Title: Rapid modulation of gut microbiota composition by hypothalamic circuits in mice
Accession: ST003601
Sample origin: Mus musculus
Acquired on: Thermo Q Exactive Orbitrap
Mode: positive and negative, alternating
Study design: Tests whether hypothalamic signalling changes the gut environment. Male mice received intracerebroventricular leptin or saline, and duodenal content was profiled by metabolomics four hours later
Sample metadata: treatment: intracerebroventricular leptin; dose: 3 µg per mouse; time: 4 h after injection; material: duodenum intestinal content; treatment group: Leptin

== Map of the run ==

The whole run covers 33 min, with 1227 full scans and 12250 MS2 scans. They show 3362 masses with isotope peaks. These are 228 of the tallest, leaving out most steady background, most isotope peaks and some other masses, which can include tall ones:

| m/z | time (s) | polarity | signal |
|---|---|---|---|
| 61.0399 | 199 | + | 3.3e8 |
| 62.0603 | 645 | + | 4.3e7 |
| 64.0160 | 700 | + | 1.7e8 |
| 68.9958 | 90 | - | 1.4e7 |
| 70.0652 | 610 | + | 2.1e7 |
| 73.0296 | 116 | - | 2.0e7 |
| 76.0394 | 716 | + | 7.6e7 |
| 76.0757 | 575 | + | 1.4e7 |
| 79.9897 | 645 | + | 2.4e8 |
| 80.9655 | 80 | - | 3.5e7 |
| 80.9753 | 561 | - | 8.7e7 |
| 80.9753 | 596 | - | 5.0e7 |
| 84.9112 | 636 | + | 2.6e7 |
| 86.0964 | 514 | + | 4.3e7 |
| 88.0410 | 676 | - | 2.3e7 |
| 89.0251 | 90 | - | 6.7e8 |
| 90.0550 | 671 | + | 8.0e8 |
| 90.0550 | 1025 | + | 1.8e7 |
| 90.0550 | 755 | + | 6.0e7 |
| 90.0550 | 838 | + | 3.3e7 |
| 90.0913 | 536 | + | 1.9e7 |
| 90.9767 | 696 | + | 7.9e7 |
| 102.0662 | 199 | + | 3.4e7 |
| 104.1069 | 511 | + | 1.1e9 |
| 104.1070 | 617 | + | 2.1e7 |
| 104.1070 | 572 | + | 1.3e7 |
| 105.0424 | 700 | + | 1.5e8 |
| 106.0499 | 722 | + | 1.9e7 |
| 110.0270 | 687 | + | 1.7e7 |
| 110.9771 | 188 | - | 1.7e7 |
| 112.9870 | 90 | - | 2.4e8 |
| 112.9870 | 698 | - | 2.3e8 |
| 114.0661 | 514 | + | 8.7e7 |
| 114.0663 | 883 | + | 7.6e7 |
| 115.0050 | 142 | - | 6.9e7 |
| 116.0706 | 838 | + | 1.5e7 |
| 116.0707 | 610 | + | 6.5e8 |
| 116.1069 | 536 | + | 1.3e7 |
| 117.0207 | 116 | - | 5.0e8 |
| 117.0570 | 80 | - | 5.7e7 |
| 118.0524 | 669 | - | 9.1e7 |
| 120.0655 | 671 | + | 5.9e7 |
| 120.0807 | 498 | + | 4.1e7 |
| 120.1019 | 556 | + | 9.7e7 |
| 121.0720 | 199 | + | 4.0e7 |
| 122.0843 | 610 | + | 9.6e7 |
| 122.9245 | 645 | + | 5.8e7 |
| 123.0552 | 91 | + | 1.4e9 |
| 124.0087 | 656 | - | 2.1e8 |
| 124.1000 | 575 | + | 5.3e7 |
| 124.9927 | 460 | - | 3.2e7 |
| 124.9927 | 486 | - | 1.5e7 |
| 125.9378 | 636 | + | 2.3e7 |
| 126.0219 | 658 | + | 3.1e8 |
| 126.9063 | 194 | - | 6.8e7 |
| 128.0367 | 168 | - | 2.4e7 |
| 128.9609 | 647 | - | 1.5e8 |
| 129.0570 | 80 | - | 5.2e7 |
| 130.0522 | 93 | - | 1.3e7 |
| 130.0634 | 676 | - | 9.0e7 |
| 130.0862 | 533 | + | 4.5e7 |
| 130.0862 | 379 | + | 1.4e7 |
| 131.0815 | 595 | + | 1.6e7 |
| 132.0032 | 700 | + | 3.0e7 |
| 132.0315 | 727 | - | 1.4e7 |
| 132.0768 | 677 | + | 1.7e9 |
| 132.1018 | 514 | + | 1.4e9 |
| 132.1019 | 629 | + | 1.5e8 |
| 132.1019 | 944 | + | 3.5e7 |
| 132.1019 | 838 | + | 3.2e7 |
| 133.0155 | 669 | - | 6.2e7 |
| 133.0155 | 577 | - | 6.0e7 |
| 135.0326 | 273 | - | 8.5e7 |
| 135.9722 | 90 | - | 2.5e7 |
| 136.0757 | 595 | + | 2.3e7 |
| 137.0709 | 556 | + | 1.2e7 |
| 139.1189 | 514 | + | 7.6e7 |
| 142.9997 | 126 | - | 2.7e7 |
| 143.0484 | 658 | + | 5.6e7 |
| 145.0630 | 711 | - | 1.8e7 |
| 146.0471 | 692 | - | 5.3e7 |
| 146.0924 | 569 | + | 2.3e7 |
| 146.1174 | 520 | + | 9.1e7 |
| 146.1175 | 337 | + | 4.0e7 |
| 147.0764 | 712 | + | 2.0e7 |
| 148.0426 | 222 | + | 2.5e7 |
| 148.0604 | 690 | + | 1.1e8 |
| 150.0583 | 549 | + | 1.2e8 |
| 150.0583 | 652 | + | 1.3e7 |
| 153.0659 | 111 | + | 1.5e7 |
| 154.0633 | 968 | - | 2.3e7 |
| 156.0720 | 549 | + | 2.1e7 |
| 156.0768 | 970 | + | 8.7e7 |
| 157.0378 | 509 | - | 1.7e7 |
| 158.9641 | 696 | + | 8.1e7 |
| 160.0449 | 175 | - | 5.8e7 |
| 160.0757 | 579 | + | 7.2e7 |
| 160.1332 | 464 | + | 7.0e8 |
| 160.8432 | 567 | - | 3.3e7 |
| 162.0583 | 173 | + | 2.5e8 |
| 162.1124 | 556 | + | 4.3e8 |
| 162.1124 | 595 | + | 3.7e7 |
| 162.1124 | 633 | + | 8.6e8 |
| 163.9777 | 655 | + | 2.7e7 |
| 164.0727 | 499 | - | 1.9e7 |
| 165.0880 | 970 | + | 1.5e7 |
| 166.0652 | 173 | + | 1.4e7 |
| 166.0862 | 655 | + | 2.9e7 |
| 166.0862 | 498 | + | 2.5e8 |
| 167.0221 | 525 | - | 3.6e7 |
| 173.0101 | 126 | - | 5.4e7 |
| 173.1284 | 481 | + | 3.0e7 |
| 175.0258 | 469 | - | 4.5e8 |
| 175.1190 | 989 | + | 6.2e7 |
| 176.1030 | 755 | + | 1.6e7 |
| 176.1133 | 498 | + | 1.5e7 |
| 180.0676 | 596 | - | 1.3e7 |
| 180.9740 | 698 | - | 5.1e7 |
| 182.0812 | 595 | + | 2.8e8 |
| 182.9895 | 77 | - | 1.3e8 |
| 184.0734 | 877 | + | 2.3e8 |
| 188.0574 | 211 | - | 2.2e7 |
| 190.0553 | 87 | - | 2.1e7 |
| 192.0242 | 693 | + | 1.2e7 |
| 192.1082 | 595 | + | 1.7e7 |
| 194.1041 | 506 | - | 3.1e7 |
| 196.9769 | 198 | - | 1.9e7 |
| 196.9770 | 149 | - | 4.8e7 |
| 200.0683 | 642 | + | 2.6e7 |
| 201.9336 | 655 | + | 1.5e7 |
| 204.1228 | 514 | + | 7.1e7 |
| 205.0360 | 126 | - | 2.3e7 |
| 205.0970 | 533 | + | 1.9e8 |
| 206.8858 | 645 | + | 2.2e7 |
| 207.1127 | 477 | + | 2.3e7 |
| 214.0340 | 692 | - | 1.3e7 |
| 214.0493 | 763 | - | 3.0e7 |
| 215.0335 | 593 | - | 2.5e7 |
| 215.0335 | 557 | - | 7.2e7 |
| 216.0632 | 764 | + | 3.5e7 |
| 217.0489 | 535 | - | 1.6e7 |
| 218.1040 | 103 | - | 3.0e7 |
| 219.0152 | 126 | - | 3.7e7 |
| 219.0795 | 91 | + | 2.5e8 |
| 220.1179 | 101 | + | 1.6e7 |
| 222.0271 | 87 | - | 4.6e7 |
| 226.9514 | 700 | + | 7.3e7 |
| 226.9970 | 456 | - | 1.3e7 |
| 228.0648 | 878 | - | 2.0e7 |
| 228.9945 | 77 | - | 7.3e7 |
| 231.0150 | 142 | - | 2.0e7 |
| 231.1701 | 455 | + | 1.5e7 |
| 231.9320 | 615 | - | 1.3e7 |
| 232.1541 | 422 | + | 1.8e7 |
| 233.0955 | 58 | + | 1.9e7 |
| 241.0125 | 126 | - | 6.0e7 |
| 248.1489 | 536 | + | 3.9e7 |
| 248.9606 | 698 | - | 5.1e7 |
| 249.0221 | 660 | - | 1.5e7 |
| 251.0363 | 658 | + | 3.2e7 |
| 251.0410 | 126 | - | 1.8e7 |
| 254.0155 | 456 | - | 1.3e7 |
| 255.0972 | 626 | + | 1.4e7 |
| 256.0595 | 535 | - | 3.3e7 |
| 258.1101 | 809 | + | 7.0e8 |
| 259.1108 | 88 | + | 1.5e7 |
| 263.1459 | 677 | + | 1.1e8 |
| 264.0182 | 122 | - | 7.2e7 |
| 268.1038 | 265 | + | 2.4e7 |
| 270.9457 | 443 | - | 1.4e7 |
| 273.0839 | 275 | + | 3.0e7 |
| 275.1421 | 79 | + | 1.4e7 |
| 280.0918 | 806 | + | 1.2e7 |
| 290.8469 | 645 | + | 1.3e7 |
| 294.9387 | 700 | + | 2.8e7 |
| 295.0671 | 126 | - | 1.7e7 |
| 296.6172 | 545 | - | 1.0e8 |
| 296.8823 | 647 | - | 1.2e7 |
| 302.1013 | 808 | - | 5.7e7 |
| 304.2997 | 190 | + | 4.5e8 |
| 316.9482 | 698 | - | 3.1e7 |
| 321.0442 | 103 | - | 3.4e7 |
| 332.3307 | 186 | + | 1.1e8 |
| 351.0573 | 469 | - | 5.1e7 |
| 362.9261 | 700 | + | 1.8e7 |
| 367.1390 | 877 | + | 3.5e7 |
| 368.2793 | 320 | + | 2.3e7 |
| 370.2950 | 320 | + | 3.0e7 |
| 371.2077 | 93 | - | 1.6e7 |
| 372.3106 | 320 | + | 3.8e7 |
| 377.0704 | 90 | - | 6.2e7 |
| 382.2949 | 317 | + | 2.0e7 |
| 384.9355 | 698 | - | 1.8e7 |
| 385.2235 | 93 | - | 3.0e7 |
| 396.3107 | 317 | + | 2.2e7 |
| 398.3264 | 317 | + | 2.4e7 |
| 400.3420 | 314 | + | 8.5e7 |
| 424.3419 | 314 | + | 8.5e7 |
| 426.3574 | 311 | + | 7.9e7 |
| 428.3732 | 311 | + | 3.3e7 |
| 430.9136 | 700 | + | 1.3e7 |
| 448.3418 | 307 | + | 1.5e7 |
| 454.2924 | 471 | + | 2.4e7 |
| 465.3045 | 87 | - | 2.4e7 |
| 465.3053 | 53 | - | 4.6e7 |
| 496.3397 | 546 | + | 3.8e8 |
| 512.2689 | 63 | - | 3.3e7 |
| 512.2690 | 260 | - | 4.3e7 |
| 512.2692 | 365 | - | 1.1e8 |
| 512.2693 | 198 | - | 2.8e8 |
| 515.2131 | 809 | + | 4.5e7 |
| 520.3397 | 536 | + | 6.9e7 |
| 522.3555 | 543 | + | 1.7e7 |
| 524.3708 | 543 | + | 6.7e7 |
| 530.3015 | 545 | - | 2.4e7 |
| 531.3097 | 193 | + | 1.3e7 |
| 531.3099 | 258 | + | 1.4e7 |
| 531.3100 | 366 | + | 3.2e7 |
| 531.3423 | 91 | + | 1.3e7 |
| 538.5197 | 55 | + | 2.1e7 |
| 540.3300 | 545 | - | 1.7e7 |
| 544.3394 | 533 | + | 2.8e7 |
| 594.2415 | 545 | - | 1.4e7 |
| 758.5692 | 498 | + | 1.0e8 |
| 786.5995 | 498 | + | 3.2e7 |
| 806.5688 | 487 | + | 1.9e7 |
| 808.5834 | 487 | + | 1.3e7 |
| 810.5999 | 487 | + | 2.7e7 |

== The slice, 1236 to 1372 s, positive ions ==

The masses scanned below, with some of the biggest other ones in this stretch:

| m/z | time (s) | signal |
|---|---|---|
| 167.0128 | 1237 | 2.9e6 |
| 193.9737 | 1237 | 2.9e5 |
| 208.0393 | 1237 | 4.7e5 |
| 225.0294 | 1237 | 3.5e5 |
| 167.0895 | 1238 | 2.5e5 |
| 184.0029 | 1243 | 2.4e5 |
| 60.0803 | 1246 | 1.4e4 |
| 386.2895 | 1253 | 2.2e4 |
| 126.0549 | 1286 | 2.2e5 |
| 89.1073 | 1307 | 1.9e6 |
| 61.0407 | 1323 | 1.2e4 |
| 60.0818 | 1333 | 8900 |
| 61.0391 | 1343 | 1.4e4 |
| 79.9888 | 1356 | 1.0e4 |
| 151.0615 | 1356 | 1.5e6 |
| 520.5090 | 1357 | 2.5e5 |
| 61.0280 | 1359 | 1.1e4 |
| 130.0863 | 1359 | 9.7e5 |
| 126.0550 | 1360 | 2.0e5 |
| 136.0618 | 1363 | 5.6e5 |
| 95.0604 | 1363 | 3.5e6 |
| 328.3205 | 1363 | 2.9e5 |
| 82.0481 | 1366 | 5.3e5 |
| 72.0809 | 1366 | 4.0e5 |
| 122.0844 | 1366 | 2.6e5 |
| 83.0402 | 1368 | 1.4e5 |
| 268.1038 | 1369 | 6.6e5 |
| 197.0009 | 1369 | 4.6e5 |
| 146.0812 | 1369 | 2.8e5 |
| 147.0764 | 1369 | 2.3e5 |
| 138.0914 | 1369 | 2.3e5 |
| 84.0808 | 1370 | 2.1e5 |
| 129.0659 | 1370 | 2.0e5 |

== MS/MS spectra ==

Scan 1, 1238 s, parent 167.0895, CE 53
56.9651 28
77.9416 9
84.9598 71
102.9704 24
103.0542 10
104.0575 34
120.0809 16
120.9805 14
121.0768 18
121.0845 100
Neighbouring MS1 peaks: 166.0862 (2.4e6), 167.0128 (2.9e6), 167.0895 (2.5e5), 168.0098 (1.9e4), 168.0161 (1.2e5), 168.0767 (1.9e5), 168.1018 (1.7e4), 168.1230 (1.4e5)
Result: The ion is C9H12NO2+. What was isolated is the M+1 isotope of that ion. The spectrum may be mixed.

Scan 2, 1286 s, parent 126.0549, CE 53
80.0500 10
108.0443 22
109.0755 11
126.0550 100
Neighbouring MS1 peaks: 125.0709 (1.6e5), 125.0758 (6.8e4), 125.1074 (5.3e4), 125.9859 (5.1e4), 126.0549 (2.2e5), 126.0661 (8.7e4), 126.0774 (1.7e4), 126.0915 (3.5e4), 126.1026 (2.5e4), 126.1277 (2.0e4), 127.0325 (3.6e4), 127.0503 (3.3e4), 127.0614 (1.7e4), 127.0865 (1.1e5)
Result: The ion is C6H8NO2+. (p = 0.97).
Peak formulas, by exact mass: m/z 80.0500 C5H6N+ (loss of CH2O2) | m/z 108.0443 C6H6NO+ (loss of H2O) | m/z 126.0550 precursor

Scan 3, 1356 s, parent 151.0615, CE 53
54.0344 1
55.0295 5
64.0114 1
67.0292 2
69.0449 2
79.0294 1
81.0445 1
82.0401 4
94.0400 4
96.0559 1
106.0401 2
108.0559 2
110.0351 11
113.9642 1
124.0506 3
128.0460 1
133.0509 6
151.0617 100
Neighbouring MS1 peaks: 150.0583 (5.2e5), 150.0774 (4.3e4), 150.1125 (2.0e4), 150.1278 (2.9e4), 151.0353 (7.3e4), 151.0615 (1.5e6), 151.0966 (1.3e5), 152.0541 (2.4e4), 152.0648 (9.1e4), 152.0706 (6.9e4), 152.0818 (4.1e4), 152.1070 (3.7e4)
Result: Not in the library, but it fragments like Hypoxanthine (O=c1[nH]cnc2[nH]cnc12) offset by +14.0157 = +CH2. (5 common, 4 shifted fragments) Formula C6H6N4O, [M+H]+. The link is tentative.
Peak formulas, by exact mass: m/z 54.0344 C3H4N+ (loss of C3H3N3O) | m/z 55.0295 C2H3N2+ (loss of C4H4N2O) | m/z 67.0292 C3H3N2+ (loss of C3H4N2O) | m/z 69.0449 C3H5N2+ (loss of C3H2N2O) | m/z 79.0294 C4H3N2+ (loss of C2H4N2O) | m/z 81.0445 C4H5N2+ (loss of C2H2N2O) | m/z 82.0401 C3H4N3+ (loss of C3H3NO) | m/z 94.0400 C4H4N3+ (loss of C2H3NO) | m/z 96.0559 C4H6N3+ (loss of C2HNO) | m/z 106.0401 C5H4N3+ (loss of CH3NO) | m/z 108.0559 C5H6N3+ (loss of HNCO) | m/z 110.0351 C4H4N3O+ (loss of C2H3N) | m/z 124.0506 C5H6N3O+ (loss of HCN) | m/z 133.0509 C6H5N4+ (loss of H2O) | m/z 151.0617 precursor

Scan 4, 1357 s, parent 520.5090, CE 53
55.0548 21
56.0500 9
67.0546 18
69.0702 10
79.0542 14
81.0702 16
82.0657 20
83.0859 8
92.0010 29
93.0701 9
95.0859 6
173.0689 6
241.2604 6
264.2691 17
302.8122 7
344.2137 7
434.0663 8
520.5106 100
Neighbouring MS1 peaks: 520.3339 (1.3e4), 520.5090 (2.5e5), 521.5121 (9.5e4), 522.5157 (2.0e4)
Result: Lipid: Cer 18:1;O2/16:0 (C34H67NO3, [M+H-H2O]+). Double-bond positions are not determined.
Peak formulas, by exact mass: m/z 55.0548 C4H7+ | m/z 56.0500 C3H6N+ | m/z 67.0546 C5H7+ | m/z 69.0702 C5H9+ | m/z 79.0542 C6H7+ | m/z 81.0702 C6H9+ | m/z 82.0657 C5H8N+ | m/z 83.0859 C6H11+ | m/z 93.0701 C7H9+ | m/z 95.0859 C7H11+ | m/z 264.2691 C18H34N+ | m/z 520.5106 precursor

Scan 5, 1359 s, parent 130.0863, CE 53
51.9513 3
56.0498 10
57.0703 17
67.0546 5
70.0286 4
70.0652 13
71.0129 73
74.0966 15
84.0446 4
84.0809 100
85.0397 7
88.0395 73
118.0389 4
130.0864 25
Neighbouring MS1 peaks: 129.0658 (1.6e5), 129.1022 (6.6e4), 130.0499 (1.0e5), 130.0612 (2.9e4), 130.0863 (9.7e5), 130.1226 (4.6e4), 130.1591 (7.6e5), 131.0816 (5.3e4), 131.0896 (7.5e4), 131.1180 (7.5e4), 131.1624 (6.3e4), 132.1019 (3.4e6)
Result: C6H12NO2+; most likely C6H11NO2 as [M+H]+. No structure assigned. (p = 0.99). Class: Carboxylic acids and derivatives.
Peak formulas, by exact mass: m/z 56.0498 C3H6N+ (loss of C3H6O2) | m/z 57.0703 C4H9+ (loss of C2H3NO2) | m/z 67.0546 C5H7+ (loss of CH5NO2) | m/z 70.0286 C3H4NO+ (loss of C3H8O) | m/z 70.0652 C4H8N+ (loss of C2H4O2) | m/z 71.0129 C3H3O2+ (loss of C3H9N) | m/z 74.0966 C4H12N+ (loss of C2O2) | m/z 84.0446 C4H6NO+ (loss of C2H6O) | m/z 84.0809 C5H10N+ (loss of CH2O2) | m/z 88.0395 C3H6NO2+ (loss of C3H6) | m/z 130.0864 precursor
Possible structures for C6H11NO2 [M+H]+ (probability): Pipecolic acid, O=C(O)C1CCCCN1: 0.34 | 2-iminohexanoic acid, CCCCC(=N)C(=O)O: 0.04 | other: 0.62

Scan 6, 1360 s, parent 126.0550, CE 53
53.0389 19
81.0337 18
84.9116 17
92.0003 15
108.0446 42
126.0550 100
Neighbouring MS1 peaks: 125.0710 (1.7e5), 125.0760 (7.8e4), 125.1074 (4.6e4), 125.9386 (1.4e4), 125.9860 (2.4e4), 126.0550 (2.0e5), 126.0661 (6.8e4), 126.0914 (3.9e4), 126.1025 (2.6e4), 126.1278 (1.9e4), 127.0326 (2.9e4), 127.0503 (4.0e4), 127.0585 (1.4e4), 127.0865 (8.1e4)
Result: The ion is C6H8NO2+. (p = 1.00).
Peak formulas, by exact mass: m/z 53.0389 C4H5+ (loss of C2H3NO2) | m/z 81.0337 C5H5O+ (loss of CH3NO) | m/z 108.0446 C6H6NO+ (loss of H2O) | m/z 126.0550 precursor
Possible structures for C6H7NO2 [M+H]+ (probability): 6-(hydroxymethyl)pyridin-3-ol, OCc1ccc(O)cn1: 0.12 | 2H-pyran-2-carboxamide, NC(=O)C1C=CC=CO1: 0.05 | other: 0.83

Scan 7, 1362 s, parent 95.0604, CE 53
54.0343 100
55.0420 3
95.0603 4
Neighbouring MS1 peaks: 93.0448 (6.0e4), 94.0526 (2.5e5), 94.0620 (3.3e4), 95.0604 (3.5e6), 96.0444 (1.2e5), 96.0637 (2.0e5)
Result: The ion is C5H7N2+. (p = 1.00).
Peak formulas, by exact mass: m/z 54.0343 C3H4N+ (loss of C2H3N) | m/z 95.0603 precursor

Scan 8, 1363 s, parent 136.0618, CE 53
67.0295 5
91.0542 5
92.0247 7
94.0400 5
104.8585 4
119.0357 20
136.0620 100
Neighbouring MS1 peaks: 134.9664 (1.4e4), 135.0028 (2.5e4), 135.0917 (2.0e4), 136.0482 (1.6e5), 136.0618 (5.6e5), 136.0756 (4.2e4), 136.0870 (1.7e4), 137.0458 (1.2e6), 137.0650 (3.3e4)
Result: The ion is C5H6N5+. (p = 1.00). Class: Imidazopyrimidines.
Peak formulas, by exact mass: m/z 67.0295 C3H3N2+ (loss of C2H3N3) | m/z 92.0247 C4H2N3+ (loss of CH4N2) | m/z 94.0400 C4H4N3+ (loss of CH2N2) | m/z 119.0357 C5H3N4+ (loss of NH3) | m/z 136.0620 precursor

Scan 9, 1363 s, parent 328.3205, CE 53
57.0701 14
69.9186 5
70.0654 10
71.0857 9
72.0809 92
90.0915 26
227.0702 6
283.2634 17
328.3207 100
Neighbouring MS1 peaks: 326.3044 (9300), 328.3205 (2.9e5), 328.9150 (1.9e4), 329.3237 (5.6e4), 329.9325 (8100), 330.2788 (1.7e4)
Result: C20H42NO2+; most likely C20H41NO2 as [M+H]+. No structure assigned. (p = 0.97).
Peak formulas, by exact mass: m/z 57.0701 C4H9+ | m/z 70.0654 C4H8N+ | m/z 71.0857 C5H11+ | m/z 72.0809 C4H10N+ | m/z 90.0915 C4H12NO+ | m/z 283.2634 C18H35O2+ (loss of C2H7N) | m/z 328.3207 precursor
Possible structures for C20H41NO2 [M+H]+ (probability): 2-(dimethylamino)ethyl hexadecanoate, CCCCCCCCCCCCCCCC(=O)OCCN(C)C: 0.16 | 1-(dimethylamino)ethyl hexadecanoate, CCCCCCCCCCCCCCCC(=O)OC(C)N(C)C: 0.09 | other: 0.75

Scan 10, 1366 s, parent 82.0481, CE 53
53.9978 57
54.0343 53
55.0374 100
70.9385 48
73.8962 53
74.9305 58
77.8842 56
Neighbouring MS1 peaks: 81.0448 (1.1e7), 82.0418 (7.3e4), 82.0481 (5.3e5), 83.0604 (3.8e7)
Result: The ion is C4H5N2+. What was isolated is the M+1 isotope of that ion.

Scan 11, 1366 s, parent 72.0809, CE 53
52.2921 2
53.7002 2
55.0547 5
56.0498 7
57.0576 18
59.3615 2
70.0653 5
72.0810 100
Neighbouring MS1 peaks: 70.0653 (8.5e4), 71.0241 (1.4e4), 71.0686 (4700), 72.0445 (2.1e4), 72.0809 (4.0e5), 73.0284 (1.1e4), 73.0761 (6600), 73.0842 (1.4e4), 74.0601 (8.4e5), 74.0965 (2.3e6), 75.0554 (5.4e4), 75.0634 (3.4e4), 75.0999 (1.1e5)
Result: The ion is C4H10N+. (p = 1.00).
Peak formulas, by exact mass: m/z 55.0547 C4H7+ (loss of NH3) | m/z 56.0498 C3H6N+ (loss of CH4) | m/z 72.0810 precursor

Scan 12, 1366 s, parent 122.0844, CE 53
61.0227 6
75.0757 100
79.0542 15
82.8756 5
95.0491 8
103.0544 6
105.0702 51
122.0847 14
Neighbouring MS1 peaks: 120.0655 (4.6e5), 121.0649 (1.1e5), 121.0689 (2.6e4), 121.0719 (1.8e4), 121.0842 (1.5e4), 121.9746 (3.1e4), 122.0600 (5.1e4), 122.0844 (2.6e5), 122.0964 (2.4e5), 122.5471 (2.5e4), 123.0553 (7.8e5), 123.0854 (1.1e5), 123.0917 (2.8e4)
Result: Fragments with one fitting formula: 79.0542 C6H7+. No formula scored well. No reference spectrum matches. The spectrum may be mixed.

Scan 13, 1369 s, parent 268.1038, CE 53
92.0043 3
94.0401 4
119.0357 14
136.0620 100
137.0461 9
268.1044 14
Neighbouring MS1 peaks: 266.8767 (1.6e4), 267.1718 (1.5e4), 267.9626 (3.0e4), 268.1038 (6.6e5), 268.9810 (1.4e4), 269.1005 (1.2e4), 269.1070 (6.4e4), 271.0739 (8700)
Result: Likely Adenosine, Nc1ncnc2c1ncn2C1OC(CO)C(O)C1O (C10H13N5O4, [M+H]+). (p = 0.84). Class: Purine nucleosides.
Peak formulas, by exact mass: m/z 119.0357 C5H3N4+ | m/z 136.0620 C5H6N5+ protonated adenine | m/z 137.0461 C5H5N4O+ | m/z 268.1044 precursor
Possible structures for C10H13N5O4 [M+H]+ (probability): Adenosine, Nc1ncnc2c1ncn2C1OC(CO)C(O)C1O: 0.84 | other: 0.16

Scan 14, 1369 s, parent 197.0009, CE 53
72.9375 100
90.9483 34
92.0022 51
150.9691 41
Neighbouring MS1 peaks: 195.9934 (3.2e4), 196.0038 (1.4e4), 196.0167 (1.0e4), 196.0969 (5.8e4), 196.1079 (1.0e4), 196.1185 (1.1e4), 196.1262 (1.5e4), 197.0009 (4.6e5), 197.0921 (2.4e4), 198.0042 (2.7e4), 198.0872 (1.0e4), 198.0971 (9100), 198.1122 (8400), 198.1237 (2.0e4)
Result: Reads as inorganic or metal-containing ion. (p = 0.65)

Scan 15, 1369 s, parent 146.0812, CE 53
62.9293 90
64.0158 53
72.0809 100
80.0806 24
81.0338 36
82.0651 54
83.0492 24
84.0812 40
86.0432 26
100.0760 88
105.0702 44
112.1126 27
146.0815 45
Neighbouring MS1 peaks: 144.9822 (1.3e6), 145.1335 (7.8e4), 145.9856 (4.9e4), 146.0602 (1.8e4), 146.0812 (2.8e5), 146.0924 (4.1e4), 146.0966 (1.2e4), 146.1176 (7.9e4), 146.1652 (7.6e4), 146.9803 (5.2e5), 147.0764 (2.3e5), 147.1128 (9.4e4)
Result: C6H12NO3+; most likely C6H11NO3 as [M+H]+. No structure assigned. (p = 0.90). Class: Carboxylic acids and derivatives.
Peak formulas, by exact mass: m/z 72.0809 C4H10N+ (loss of C2H2O3) | m/z 81.0338 C5H5O+ | m/z 82.0651 C5H8N+ (loss of CH2O2 + H2O) | m/z 83.0492 C5H7O+ (loss of CH5NO2) | m/z 84.0812 C5H10N+ (loss of CH2O3) | m/z 100.0760 C5H10NO+ (loss of CH2O2) | m/z 146.0815 precursor
Possible structures for C6H11NO3 [M+H]+ (probability): O=C(O)C1CCC(O)CN1: 0.07 | 3-amino-4-methyl-2-oxopentanoic acid, CC(C)C(N)C(=O)C(=O)O: 0.05 | 2-formamido-3-methylbutanoic acid, CC(C)C(NC=O)C(=O)O: 0.05 | other: 0.83

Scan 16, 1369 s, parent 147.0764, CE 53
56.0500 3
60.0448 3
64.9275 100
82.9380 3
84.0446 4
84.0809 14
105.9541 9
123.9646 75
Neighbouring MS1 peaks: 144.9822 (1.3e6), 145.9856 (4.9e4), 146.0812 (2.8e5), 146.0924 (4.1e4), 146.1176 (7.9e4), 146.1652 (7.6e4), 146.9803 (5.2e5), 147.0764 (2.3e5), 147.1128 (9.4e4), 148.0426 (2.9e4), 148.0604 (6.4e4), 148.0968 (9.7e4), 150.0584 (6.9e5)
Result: The ion is C5H11N2O3+. Much of the strong signal is not assigned to this ion. The spectrum may be mixed.

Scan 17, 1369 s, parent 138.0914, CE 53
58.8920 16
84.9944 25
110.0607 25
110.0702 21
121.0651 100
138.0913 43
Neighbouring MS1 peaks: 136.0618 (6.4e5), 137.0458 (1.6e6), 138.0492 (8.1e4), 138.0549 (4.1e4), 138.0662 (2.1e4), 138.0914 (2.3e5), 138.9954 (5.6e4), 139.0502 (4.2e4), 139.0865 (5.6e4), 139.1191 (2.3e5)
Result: C8H12NO+; most likely C8H11NO as [M+H]+. No structure assigned. (p = 0.77).
Peak formulas, by exact mass: m/z 110.0607 C6H8NO+ (loss of C2H4) | m/z 121.0651 C8H9O+ (loss of NH3) | m/z 138.0913 precursor
Possible structures for C8H11NO [M+H]+ (probability): Tyramine, NCCc1ccc(O)cc1: 0.27 | 2-(6-aminocyclohexa-2,4-dien-1-ylidene)ethanol, NC1C=CC=CC1=CCO: 0.04 | other: 0.69

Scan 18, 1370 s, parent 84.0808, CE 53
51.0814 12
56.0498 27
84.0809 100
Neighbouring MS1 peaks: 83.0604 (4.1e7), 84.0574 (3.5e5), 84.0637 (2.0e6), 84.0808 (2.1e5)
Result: C5H10N+; most likely C5H9N as [M+H]+. No structure assigned. (p = 0.74) The spectrum may be mixed.
Peak formulas, by exact mass: m/z 56.0498 C3H6N+ (loss of C2H4) | m/z 84.0809 precursor

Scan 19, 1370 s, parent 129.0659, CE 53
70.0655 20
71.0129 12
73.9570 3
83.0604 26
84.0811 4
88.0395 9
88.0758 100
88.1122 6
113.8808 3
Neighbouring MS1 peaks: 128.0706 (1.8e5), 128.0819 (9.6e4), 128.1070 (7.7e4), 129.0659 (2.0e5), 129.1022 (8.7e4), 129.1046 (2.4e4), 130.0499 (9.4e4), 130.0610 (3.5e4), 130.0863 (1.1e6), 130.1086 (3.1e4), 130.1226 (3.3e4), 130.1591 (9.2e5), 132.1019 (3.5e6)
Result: C5H9N2O2+; most likely C5H8N2O2 as [M+H]+. No structure assigned. Much of the strong signal is not assigned to this ion.

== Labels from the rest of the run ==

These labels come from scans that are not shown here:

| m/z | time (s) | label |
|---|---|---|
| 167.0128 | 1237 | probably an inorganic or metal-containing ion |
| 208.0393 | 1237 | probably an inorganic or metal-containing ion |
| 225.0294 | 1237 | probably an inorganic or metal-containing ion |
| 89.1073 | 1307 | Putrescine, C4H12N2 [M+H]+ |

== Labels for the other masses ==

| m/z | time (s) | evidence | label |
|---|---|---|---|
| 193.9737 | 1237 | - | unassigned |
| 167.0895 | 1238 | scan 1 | perhaps an isotope peak of C9H12NO2+ |
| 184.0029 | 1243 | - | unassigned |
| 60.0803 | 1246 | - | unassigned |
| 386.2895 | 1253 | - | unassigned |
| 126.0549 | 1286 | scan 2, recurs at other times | C6H8NO2+ (perhaps background, or a peak's tail) |
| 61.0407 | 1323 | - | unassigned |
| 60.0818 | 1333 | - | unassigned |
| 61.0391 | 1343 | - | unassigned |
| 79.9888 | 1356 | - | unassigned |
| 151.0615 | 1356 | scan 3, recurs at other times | probably C6H6N4O [M+H]+ (perhaps background, or a peak's tail) |
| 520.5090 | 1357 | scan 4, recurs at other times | Cer 18:1;O2/16:0, C34H67NO3 [M+H-H2O]+ (perhaps background, or a peak's tail) |
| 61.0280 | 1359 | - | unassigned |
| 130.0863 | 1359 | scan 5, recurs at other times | probably C6H11NO2 [M+H]+ (perhaps background, or a peak's tail) |
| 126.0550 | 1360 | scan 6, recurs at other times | C6H8NO2+ (perhaps background, or a peak's tail) |
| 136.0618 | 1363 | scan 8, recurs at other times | C5H6N5+ (perhaps background, or a peak's tail) |
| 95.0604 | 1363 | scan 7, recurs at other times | C5H7N2+ (perhaps background, or a peak's tail) |
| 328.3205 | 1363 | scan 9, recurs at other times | probably C20H41NO2 [M+H]+ (perhaps background, or a peak's tail) |
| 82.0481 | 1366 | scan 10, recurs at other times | perhaps an isotope peak of C4H5N2+ (perhaps background, or a peak's tail) |
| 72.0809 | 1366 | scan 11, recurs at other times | C4H10N+ (perhaps background, or a peak's tail) |
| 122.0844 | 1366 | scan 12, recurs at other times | unassigned (perhaps background, or a peak's tail) |
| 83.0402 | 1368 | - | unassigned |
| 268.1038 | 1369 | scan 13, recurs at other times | likely Adenosine, C10H13N5O4 [M+H]+ (perhaps background, or a peak's tail) |
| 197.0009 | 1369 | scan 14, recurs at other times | probably an inorganic or metal-containing ion (perhaps background, or a peak's tail) |
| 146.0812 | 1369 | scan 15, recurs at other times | probably C6H11NO3 [M+H]+ (perhaps background, or a peak's tail) |
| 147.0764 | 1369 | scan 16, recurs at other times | probably C5H11N2O3+ (the spectrum may be mixed) (perhaps background, or a peak's tail) |
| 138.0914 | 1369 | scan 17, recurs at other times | probably C8H11NO [M+H]+ (perhaps background, or a peak's tail) |
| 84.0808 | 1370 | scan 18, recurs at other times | probably C5H9N [M+H]+ (the spectrum may be mixed) (perhaps background, or a peak's tail) |
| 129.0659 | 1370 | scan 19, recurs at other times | probably C5H8N2O2 [M+H]+ (the spectrum may be mixed) (perhaps background, or a peak's tail) |